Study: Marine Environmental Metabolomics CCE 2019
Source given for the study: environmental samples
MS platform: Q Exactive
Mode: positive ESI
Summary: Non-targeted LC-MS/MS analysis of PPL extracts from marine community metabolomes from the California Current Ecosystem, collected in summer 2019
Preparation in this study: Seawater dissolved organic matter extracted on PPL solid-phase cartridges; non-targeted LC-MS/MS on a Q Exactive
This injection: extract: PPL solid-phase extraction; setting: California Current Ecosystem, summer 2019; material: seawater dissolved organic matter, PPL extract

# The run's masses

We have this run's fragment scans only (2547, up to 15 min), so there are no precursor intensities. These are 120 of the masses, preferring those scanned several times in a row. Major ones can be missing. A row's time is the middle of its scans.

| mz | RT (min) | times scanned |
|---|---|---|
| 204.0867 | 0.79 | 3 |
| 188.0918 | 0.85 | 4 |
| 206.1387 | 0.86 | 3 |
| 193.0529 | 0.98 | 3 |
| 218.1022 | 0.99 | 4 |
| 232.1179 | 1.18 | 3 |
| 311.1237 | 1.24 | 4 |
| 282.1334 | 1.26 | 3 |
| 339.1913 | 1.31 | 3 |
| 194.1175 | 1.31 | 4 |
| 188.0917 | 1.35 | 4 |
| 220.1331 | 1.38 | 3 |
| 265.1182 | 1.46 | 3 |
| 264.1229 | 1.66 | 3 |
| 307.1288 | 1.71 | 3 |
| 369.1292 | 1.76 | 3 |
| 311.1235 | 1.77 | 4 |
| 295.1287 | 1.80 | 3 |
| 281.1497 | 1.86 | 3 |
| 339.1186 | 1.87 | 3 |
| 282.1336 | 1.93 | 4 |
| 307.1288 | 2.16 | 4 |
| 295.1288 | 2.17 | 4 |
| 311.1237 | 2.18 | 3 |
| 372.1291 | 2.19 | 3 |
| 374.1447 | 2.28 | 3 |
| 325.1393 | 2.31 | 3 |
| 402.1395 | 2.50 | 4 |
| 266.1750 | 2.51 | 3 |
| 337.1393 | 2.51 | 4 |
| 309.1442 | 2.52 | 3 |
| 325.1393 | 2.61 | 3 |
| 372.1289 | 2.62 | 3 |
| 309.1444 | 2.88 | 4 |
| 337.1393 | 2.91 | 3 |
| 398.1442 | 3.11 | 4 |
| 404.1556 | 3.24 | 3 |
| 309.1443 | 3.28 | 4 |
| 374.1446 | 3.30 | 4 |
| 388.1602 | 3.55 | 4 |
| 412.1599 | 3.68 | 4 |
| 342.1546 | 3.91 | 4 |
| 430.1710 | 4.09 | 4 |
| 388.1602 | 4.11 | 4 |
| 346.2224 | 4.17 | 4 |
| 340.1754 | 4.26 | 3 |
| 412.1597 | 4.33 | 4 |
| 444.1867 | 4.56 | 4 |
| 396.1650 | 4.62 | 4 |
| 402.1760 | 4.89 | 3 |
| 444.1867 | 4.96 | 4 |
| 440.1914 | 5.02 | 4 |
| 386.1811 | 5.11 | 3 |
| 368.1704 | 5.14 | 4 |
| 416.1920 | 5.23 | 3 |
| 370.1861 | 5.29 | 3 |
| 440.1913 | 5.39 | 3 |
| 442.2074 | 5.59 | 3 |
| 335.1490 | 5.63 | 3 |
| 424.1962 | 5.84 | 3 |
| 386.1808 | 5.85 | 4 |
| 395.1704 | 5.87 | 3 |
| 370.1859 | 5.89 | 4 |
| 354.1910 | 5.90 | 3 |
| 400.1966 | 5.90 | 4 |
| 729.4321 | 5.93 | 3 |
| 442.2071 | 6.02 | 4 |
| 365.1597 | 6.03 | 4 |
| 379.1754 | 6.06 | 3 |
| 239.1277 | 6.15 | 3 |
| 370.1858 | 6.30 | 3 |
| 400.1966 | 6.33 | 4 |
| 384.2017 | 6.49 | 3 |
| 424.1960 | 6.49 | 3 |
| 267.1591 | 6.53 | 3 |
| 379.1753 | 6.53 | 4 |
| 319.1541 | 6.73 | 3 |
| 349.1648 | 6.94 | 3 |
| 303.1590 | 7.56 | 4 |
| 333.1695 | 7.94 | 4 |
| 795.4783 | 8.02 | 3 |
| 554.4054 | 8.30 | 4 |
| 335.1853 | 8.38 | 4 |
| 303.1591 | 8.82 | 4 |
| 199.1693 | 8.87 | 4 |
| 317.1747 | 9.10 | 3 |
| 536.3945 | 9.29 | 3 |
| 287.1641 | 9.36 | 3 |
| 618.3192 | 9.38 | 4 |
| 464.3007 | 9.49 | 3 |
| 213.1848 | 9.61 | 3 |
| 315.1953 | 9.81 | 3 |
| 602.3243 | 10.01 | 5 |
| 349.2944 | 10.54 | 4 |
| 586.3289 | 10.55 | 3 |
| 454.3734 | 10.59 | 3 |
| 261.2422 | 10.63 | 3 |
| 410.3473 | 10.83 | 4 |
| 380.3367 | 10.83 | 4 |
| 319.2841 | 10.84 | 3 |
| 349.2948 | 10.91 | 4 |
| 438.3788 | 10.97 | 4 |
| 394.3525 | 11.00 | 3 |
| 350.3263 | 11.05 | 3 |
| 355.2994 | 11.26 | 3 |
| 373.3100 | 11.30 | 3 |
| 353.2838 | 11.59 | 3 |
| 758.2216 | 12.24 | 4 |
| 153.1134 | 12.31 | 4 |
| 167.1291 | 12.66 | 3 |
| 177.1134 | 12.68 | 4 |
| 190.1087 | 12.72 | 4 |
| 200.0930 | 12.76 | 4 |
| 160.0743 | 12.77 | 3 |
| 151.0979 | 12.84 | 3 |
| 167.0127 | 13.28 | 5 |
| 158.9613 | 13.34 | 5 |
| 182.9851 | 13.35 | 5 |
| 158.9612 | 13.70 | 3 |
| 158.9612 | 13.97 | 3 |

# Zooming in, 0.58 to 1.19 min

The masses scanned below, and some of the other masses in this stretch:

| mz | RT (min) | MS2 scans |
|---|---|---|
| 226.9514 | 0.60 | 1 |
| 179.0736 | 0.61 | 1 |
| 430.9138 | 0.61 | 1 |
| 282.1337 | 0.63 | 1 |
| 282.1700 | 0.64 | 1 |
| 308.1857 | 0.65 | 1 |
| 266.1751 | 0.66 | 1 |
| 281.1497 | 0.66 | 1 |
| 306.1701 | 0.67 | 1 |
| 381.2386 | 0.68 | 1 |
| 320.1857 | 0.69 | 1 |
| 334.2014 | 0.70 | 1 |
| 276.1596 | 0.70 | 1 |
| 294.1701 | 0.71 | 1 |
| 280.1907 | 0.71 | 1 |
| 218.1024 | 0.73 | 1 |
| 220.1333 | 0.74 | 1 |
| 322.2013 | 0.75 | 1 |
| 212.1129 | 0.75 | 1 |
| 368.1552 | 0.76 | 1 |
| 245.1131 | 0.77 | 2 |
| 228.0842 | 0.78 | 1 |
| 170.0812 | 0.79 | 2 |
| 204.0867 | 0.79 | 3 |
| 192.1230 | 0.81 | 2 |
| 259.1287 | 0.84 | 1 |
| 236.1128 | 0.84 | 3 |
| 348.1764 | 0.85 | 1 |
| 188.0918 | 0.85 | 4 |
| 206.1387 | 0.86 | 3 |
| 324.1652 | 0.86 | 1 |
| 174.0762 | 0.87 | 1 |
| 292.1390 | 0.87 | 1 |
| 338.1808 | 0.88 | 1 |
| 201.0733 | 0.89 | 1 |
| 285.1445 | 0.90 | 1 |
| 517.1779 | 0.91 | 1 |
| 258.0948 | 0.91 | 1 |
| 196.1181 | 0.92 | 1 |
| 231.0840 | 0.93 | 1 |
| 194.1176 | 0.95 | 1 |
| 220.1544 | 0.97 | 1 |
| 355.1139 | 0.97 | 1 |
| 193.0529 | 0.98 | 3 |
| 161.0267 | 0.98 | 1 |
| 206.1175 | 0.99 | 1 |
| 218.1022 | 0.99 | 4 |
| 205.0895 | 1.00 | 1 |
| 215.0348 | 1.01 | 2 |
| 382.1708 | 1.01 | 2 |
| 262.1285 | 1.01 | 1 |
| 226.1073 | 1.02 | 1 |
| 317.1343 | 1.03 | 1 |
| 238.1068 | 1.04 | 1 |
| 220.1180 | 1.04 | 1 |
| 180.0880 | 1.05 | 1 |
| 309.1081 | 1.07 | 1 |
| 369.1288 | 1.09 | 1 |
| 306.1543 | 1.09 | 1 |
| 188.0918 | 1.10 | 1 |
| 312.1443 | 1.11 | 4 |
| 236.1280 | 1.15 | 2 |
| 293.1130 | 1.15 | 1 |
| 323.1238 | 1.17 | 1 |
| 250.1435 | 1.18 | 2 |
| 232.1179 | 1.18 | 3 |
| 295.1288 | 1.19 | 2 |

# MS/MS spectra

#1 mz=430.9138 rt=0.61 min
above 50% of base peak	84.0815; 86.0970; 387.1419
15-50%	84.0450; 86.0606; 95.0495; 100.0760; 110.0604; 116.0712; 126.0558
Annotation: Reads as salt cluster ion. A better scan would help confirm this.

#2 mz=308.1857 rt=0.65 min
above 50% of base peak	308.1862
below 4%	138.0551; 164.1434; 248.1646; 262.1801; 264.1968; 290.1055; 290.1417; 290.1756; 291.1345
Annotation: Ion formula probably C17H26NO4+.
Peak formulas, by exact mass:
- 308.1862: C17H26NO4+ (precursor)
- 290.1756: C17H24NO3+ (loss of H2O)
- 264.1968: C16H26NO2+ (loss of CO2)
- 262.1801: C16H24NO2+ (loss of CH2O2)
- 248.1646: C15H22NO2+ (loss of C2H4O2)
- 164.1434: C11H18N+
- 138.0551: C7H8NO2+

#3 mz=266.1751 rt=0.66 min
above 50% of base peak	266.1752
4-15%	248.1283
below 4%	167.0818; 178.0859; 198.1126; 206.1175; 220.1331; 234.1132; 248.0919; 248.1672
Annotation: Composition C15H24NO3+; not identified further. A better scan would help confirm this.

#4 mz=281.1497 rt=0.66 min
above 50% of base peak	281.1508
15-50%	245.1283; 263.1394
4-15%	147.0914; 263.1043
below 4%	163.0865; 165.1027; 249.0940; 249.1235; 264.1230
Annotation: Composition C14H21N2O4+; not identified further. A better scan would help confirm this.
Peak formulas, by exact mass:
- 281.1508: C14H21N2O4+ (precursor)
- 264.1230: C14H18NO4+ (loss of NH3)
- 263.1394: C14H19N2O3+ (loss of H2O)
- 249.1235: C13H17N2O3+ (loss of CH4O)
- 245.1283: C14H17N2O2+ (loss of 2 H2O)
- 165.1027: C9H13N2O+
- 163.0865: C9H11N2O+
- 147.0914: C9H11N2+

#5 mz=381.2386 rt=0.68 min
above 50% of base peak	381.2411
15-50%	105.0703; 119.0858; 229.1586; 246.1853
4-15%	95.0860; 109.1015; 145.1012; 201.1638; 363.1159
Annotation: Ion formula probably C20H33N2O5+. Another ion of the same compound would help confirm this.
Peak formulas, by exact mass:
- 381.2411: C20H33N2O5+ (precursor)
- 246.1853: C16H24NO+
- 229.1586: C16H21O+
- 201.1638: C15H21+
- 119.0858: C9H11+
- 109.1015: C8H13+
- 105.0703: C8H9+
- 95.0860: C7H11+

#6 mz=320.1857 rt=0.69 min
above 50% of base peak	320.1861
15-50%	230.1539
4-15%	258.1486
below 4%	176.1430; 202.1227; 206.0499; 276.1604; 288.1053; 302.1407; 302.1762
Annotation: Ion formula probably C18H26NO4+.
Peak formulas, by exact mass:
- 320.1861: C18H26NO4+ (precursor)
- 302.1762: C18H24NO3+ (loss of H2O)
- 276.1604: C16H22NO3+ (loss of C2H4O)
- 258.1486: C16H20NO2+ (loss of C2H6O2)
- 230.1539: C15H20NO+ (loss of C3H6O3)
- 202.1227: C13H16NO+
- 176.1430: C12H18N+

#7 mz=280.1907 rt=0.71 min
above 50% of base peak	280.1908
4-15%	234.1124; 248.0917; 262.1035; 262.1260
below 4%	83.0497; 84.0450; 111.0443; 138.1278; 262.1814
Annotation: Composition C16H26NO3+; not identified further. A better scan would help confirm this.
Peak formulas, by exact mass:
- 280.1908: C16H26NO3+ (precursor)
- 262.1814: C16H24NO2+ (loss of H2O)
- 138.1278: C9H16N+
- 111.0443: C6H7O2+
- 84.0450: C4H6NO+
- 83.0497: C5H7O+

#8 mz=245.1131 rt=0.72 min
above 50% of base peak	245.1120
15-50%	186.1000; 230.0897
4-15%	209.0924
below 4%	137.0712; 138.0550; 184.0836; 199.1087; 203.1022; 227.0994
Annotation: Neutral losses: 2 H2O to 209.0924, CH2O2 to 199.1087. By mass alone: 138.0550 C7H8NO2+, 137.0712 C7H9N2O+. No confident formula. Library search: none.

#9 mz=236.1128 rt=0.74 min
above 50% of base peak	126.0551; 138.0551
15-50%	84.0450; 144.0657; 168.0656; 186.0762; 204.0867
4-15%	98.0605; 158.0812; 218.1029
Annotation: Likely Methyl 2-acetamido-2-deoxy-glucopyranoside, COC1OC(CO)C(O)C(O)C1NC(C)=O or a close isomer (C9H17NO6, [M+H]+). Class: Organooxygen compounds.
Peak formulas, by exact mass:
- 218.1029: C9H16NO5+ (loss of H2O)
- 204.0867: C8H14NO5+ (loss of CH4O)
- 186.0762: C8H12NO4+
- 168.0656: C8H10NO3+
- 158.0812: C7H12NO3+ (loss of C2H6O3)
- 144.0657: C6H10NO3+ (loss of C3H8O3)
- 138.0551: C7H8NO2+
- 126.0551: C6H8NO2+
- 98.0605: C5H8NO+
- 84.0450: C4H6NO+

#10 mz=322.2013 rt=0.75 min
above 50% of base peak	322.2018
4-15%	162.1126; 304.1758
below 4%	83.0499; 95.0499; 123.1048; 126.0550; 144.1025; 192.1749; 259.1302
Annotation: Composition C18H28NO4+; not identified further. A better scan would help confirm this.
Peak formulas, by exact mass:
- 322.2018: C18H28NO4+ (precursor)
- 192.1749: C13H22N+
- 162.1126: C7H16NO3+
- 144.1025: C7H14NO2+
- 126.0550: C6H8NO2+
- 95.0499: C6H7O+
- 83.0499: C5H7O+

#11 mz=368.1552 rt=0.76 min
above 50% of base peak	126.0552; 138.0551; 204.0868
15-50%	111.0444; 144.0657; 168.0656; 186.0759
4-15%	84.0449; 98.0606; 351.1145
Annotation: Tentatively CC(=O)NC1C(OC2OC(C)C(O)C(O)C2O)OC(CO)C(O)C1O or a related isomer (C14H25NO10, [M+H]+).
Peak formulas, by exact mass:
- 204.0868: C8H14NO5+
- 186.0759: C8H12NO4+
- 168.0656: C8H10NO3+
- 144.0657: C6H10NO3+
- 138.0551: C7H8NO2+
- 126.0552: C6H8NO2+
- 111.0444: C6H7O2+
- 98.0606: C5H8NO+
- 84.0449: C4H6NO+

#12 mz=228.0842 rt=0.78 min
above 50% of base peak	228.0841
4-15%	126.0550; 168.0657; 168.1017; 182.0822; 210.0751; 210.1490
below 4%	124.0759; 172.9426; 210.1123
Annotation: Composition C8H15NNaO5+; not identified further. A better scan would help confirm this.

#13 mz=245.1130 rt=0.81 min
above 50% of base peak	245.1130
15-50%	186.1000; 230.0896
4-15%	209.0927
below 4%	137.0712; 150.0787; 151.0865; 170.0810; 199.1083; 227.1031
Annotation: [M+H]+ of C10H16N2O5, probably Palythine, COC1=C(NCC(=O)O)CC(O)(CO)CC1=N. Class: Carboxylic acids and derivatives.
Peak formulas, by exact mass:
- 245.1130: C10H17N2O5+ (precursor)
- 230.0896: C9H14N2O5+•
- 227.1031: C10H15N2O4+ (loss of H2O)
- 209.0927: C10H13N2O3+ (loss of 2 H2O)
- 199.1083: C9H15N2O3+ (loss of CH2O2)
- 170.0810: C8H12NO3+ (*C1=C(OC)C(=N)CC(O)(CO)C1)
- 151.0865: C8H11N2O+ (loss of C2H6O4)
- 137.0712: C7H9N2O+
Candidates for C10H16N2O5 [M+H]+, with the chance of each:
- Palythine, COC1=C(NCC(=O)O)CC(O)(CO)CC1=N: 78%
- not listed: 22%

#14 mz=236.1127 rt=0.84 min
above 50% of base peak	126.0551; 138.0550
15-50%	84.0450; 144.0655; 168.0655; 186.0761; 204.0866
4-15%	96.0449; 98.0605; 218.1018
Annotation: Likely Methyl 2-acetamido-2-deoxy-glucopyranoside, COC1OC(CO)C(O)C(O)C1NC(C)=O or a close isomer (C9H17NO6, [M+H]+). Class: Organooxygen compounds.
Peak formulas, by exact mass:
- 204.0866: C8H14NO5+ (loss of CH4O)
- 186.0761: C8H12NO4+
- 168.0655: C8H10NO3+
- 144.0655: C6H10NO3+ (loss of C3H8O3)
- 138.0550: C7H8NO2+
- 126.0551: C6H8NO2+
- 98.0605: C5H8NO+
- 96.0449: C5H6NO+
- 84.0450: C4H6NO+

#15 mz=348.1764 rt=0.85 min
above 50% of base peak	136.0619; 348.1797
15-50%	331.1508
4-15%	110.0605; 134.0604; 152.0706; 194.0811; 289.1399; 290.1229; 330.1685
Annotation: Neutral losses: NH3 to 331.1508. By mass alone: 152.0706 C8H10NO2+, 136.0619 C5H6N5+, 110.0605 C6H8NO+. Possible markers: 136.0619 (protonated adenine). No confident formula. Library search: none.

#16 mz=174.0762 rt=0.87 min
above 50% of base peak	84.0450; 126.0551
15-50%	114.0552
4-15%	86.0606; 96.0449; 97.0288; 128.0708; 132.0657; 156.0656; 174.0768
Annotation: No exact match. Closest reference: N-acetylglucosamine, CC(O)=NC1C(O)OC(CO)C(O)C1O ([M+H-2H2O]+ 186.0761), shifted by -12.0000 (-C). Ion formula C7H12NO4+. The formula is firmer than the structure.
Peak formulas, by exact mass:
- 174.0768: C7H12NO4+ (precursor)
- 156.0656: C7H10NO3+ (loss of H2O)
- 132.0657: C5H10NO3+ (loss of C2H2O)
- 126.0551: C6H8NO2+ (loss of CH4O2)
- 114.0552: C5H8NO2+ (loss of C2H4O2)
- 97.0288: C5H5O2+ (loss of C2H7NO2)
- 96.0449: C5H6NO+ (loss of C2H6O3)
- 86.0606: C4H8NO+ (loss of C3H4O3)
- 84.0450: C4H6NO+ (loss of C3H6O3)

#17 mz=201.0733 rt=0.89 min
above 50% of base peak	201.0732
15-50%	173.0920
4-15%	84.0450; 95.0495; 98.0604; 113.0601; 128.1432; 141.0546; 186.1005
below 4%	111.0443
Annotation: By mass alone: 98.0604 C5H8NO+, 84.0450 C4H6NO+. Possible markers: 84.0450 (glutamate or glutamine fragment). No confident formula. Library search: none.

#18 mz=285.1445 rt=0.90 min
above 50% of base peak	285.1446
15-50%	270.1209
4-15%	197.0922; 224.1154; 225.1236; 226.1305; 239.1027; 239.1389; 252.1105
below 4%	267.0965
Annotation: [M+H]+ of C13H20N2O5, probably Palythene, CC=CNC1=C(OC)C(=NCC(=O)O)CC(O)(CO)C1. Class: Carboxylic acids and derivatives.
Peak formulas, by exact mass:
- 285.1446: C13H21N2O5+ (precursor)
- 270.1209: C12H18N2O5+•
- 252.1105: C12H16N2O4+•
- 239.1389: C12H19N2O3+ (loss of CH2O2)
- 239.1027: C11H15N2O4+ (loss of C2H6O)
- 225.1236: C11H17N2O3+ (*N=C1CC(O)(CO)CC(NC=CC)=C1OC)
- 224.1154: C11H16N2O3+•
- 197.0922: C9H13N2O3+ (loss of C4H8O2)
Candidates for C13H20N2O5 [M+H]+, with the chance of each:
- Palythene, CC=CNC1=C(OC)C(=NCC(=O)O)CC(O)(CO)C1: 75%
- not listed: 25%

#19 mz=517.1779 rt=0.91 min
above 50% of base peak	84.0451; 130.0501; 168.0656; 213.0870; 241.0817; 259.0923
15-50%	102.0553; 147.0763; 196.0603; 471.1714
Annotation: Ion formula probably C20H29N4O12+. Class: Carboxylic acids and derivatives.
Peak formulas, by exact mass:
- 259.0923: C10H15N2O6+
- 241.0817: C10H13N2O5+
- 213.0870: C9H13N2O4+
- 196.0603: C9H10NO4+
- 168.0656: C8H10NO3+
- 147.0763: C5H11N2O3+
- 130.0501: C5H8NO3+
- 102.0553: C4H8NO2+
- 84.0451: C4H6NO+

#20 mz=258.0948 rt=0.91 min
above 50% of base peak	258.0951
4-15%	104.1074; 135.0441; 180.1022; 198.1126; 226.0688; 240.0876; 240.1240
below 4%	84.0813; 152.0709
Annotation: Appears at about the same time as scan 9, and the two masses fit one molecule, C9H17NO6, as [M+H]+ there and [M+Na]+ here. So this ion is probably C9H17NNaO6+.
Peak formulas, by exact mass:
- 258.0951: C9H17NNaO6+ (precursor)
- 226.0688: C8H13NNaO5+ (loss of CH4O)
- 152.0709: C8H10NO2+
- 135.0441: C8H7O2+
- 104.1074: C5H14NO+
- 84.0813: C5H10N+

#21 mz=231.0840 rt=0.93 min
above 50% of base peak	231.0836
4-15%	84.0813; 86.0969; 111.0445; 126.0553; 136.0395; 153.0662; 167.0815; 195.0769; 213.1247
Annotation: By mass alone: 153.0662 C7H9N2O2+, 126.0553 C6H8NO2+, 84.0813 C5H10N+. Possible markers: 84.0813 (lysine or pipecolate immonium). No confident formula. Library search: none.

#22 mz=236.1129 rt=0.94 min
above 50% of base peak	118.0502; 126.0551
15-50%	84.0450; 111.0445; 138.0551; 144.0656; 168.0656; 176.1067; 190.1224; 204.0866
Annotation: Likely formula C9H17NO6 ([M+H]+, ion C9H18NO6+). Class: Organooxygen compounds. A better scan would help confirm this.
Peak formulas, by exact mass:
- 204.0866: C8H14NO5+ (loss of CH4O)
- 168.0656: C8H10NO3+
- 144.0656: C6H10NO3+ (loss of C3H8O3)
- 138.0551: C7H8NO2+
- 126.0551: C6H8NO2+
- 118.0502: C4H8NO3+
- 111.0445: C6H7O2+
- 84.0450: C4H6NO+

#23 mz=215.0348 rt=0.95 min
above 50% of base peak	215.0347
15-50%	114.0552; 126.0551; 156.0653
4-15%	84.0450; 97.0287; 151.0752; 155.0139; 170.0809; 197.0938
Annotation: Composition C7H12NaO4S+; not identified further. Another ion of the same compound would help confirm this.

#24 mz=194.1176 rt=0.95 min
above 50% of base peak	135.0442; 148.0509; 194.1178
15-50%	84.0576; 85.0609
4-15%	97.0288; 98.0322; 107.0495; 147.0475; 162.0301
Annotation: Composition C11H16NO2+; not identified further.

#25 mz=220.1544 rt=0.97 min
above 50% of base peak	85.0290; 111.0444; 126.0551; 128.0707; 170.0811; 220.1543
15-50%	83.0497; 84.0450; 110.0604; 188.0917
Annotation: Likely formula C10H21NO4 ([M+H]+, ion C10H22NO4+).
Peak formulas, by exact mass:
- 220.1543: C10H22NO4+ (precursor)
- 111.0444: C6H7O2+
- 110.0604: C6H8NO+
- 85.0290: C4H5O2+
- 84.0450: C4H6NO+
- 83.0497: C5H7O+

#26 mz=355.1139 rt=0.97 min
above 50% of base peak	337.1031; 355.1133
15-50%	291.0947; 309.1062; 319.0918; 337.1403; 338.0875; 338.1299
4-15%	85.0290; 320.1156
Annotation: Likely formula C15H18N2O8 ([M+H]+, ion C15H19N2O8+).
Peak formulas, by exact mass:
- 355.1133: C15H19N2O8+ (precursor)
- 338.0875: C15H16NO8+ (loss of NH3)
- 337.1031: C15H17N2O7+ (loss of H2O)
- 291.0947: C11H17NO8+•
- 85.0290: C4H5O2+

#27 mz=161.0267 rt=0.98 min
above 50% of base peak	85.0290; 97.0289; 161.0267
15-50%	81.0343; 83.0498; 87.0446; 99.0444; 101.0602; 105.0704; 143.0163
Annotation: Ion formula probably C6H9O3S+.
Peak formulas, by exact mass:
- 161.0267: C6H9O3S+ (precursor)
- 143.0163: C6H7O2S+ (loss of H2O)
- 101.0602: C5H9O2+ (loss of COS)
- 99.0444: C5H7O2+ (loss of CH2OS)
- 97.0289: C5H5O2+ (loss of CH4OS)
- 87.0446: C4H7O2+ (loss of C2H2OS)
- 85.0290: C4H5O2+ (loss of C2H4OS)
- 83.0498: C5H7O+ (loss of CH2O2S)
- 81.0343: C5H5O+ (loss of CH4O2S)

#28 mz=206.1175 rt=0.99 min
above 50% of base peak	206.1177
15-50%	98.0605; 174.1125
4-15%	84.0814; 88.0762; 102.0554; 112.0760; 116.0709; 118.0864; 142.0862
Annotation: Ion formula probably C12H16NO2+.
Peak formulas, by exact mass:
- 206.1177: C12H16NO2+ (precursor)
- 142.0862: C7H12NO2+ (loss of C5H4)
- 118.0864: C5H12NO2+ (loss of C7H4)
- 116.0709: C5H10NO2+ (loss of C7H6)
- 112.0760: C6H10NO+ (loss of C6H6O)
- 102.0554: C4H8NO2+
- 98.0605: C5H8NO+
- 88.0762: C4H10NO+
- 84.0814: C5H10N+

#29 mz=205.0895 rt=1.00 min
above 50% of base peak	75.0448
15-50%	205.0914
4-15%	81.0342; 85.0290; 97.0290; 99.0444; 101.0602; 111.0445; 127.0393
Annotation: Ranked ion formulas (unconfirmed): C9H17O3S+, score 0.88. Assuming C9H17O3S+: assigned ions: 127.0393 C6H7O3+, 111.0445 C6H7O2+, 101.0602 C5H9O2+, 99.0444 C5H7O2+, 97.0290 C5H5O2+, 85.0290 C4H5O2+, 81.0342 C5H5O+, 75.0448 C3H7O2+. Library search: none.

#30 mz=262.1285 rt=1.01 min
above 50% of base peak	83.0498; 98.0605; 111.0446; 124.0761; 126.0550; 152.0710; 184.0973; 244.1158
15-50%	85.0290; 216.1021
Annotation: Likely formula C11H19NO6 ([M+H]+, ion C11H20NO6+).
Peak formulas, by exact mass:
- 184.0973: C9H14NO3+ (loss of C2H6O3)
- 152.0710: C8H10NO2+
- 126.0550: C6H8NO2+
- 124.0761: C7H10NO+
- 111.0446: C6H7O2+
- 98.0605: C5H8NO+
- 85.0290: C4H5O2+
- 83.0498: C5H7O+

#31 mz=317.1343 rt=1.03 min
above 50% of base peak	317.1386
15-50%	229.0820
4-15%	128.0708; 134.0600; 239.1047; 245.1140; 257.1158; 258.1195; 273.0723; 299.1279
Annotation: By mass alone: 134.0600 C8H8NO+, 128.0708 C6H10NO2+. No confident formula. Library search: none.

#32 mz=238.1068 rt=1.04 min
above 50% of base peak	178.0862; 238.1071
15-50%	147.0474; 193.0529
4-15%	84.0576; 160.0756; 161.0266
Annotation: Likely formula C12H15NO4 ([M+H]+, ion C12H16NO4+).
Peak formulas, by exact mass:
- 238.1071: C12H16NO4+ (precursor)
- 178.0862: C10H12NO2+ (loss of C2H4O2)
- 160.0756: C10H10NO+ (loss of C2H6O3)

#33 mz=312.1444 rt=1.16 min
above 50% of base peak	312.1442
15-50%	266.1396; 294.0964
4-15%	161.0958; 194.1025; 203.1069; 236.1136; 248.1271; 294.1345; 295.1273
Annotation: Tentatively Domoic acid, CC(=CC=CC(C)C(=O)O)C1CNC(C(=O)O)C1CC(=O)O or a related isomer (C15H21NO6, [M+H]+).
Peak formulas, by exact mass:
- 312.1442: C15H22NO6+ (precursor)
- 294.1345: C15H20NO5+ (loss of H2O)
- 266.1396: C14H20NO4+ (loss of CH2O2)
- 236.1136: C9H18NO6+ (loss of C6H4)
- 203.1069: C13H15O2+
- 194.1025: C7H16NO5+
- 161.0958: C11H13O+
Candidates for C15H21NO6 [M+H]+, with the chance of each:
- Domoic acid, CC(=CC=CC(C)C(=O)O)C1CNC(C(=O)O)C1CC(=O)O: 36%
- not listed: 64%

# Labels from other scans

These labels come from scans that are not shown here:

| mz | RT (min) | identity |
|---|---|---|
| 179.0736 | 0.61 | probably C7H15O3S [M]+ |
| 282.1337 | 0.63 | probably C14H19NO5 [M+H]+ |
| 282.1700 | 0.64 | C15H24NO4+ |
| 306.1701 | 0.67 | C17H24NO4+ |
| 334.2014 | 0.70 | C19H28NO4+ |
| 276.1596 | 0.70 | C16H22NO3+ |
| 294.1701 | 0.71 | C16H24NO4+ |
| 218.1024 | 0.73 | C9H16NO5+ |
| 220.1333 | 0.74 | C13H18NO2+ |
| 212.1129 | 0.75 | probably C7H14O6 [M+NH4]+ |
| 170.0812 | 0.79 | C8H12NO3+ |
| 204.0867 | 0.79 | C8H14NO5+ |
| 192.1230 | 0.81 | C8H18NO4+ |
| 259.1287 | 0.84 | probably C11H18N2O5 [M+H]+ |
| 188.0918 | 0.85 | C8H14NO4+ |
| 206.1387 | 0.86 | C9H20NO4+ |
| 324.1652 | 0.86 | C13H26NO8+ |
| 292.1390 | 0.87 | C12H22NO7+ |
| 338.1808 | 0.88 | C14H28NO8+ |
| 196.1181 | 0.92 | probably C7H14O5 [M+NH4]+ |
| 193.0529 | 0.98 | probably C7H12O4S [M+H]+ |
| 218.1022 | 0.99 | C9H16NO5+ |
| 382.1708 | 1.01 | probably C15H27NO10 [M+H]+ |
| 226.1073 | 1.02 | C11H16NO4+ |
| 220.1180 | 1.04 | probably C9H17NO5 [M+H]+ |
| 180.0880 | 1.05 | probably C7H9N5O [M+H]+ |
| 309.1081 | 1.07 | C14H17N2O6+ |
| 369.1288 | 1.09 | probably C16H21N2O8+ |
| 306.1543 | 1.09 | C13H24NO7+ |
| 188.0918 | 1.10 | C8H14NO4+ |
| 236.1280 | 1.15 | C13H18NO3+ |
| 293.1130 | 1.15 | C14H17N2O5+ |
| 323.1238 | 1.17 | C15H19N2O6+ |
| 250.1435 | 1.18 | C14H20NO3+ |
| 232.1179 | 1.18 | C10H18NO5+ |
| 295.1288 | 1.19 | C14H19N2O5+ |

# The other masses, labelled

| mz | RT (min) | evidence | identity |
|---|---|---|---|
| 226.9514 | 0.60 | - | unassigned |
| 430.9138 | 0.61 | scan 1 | probably a salt cluster ion |
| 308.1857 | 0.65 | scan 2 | tentatively C17H26NO4+ |
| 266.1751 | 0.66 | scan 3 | probably C15H24NO3+ |
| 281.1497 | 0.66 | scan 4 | probably C14H21N2O4+ |
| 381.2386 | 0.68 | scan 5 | tentatively C20H33N2O5+ |
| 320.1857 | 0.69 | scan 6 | tentatively C18H26NO4+ |
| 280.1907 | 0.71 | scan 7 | probably C16H26NO3+ |
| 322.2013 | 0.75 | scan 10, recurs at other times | probably C18H28NO4+ (perhaps background, or a peak's tail) |
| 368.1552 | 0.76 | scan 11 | tentatively CC(=O)NC1C(OC2OC(C)C(O)C(O)C2O)OC(CO)C(O)C1O or an isomer, C14H25NO10 [M+H]+ |
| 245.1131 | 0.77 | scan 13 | likely Palythine, C10H16N2O5 [M+H]+ |
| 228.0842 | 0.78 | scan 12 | probably C8H15NNaO5+ |
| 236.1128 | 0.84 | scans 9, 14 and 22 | likely Methyl 2-acetamido-2-deoxy-glucopyranoside or an isomer, C9H17NO6 [M+H]+ |
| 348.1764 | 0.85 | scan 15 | unassigned |
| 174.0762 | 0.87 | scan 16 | C7H12NO4+ |
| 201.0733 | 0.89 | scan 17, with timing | probably [M+Na]+ of the molecule that gives 196.1181 (C7H14O5) |
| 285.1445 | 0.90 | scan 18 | likely Palythene, C13H20N2O5 [M+H]+ |
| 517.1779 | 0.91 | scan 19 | tentatively C20H29N4O12+ |
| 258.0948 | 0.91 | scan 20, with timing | probably [M+Na]+ of the molecule that gives 236.1128 (likely Methyl 2-acetamido-2-deoxy-glucopyranoside or an isomer) |
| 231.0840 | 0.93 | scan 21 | unassigned |
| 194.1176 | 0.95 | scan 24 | probably C11H16NO2+ |
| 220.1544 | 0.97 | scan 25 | probably C10H21NO4 [M+H]+ |
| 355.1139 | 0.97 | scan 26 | probably C15H18N2O8 [M+H]+ |
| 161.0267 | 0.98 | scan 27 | tentatively C6H9O3S+ |
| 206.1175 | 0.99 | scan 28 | tentatively C12H16NO2+ |
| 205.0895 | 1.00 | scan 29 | unassigned |
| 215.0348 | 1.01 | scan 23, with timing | probably [M+Na]+ of the molecule that gives 193.0529 (C7H12O4S) |
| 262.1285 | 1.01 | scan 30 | probably C11H19NO6 [M+H]+ |
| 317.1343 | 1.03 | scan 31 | unassigned |
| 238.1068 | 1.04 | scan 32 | probably C12H15NO4 [M+H]+ |
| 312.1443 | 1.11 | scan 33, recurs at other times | tentatively Domoic acid or an isomer, C15H21NO6 [M+H]+ (perhaps background, or a peak's tail) |

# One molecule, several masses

- At 0.84 min, 2 masses probably come from one molecule, likely Methyl 2-acetamido-2-deoxy-glucopyranoside or an isomer (C9H17NO6): 236.1128 [M+H]+ and 258.0948 [M+Na]+.
- At 0.92 min, 2 masses probably come from one molecule, C7H14O5: 196.1181 [M+NH4]+ and 201.0733 [M+Na]+.
- At 0.98 min, 2 masses probably come from one molecule, C7H12O4S: 193.0529 [M+H]+ and 215.0348 [M+Na]+.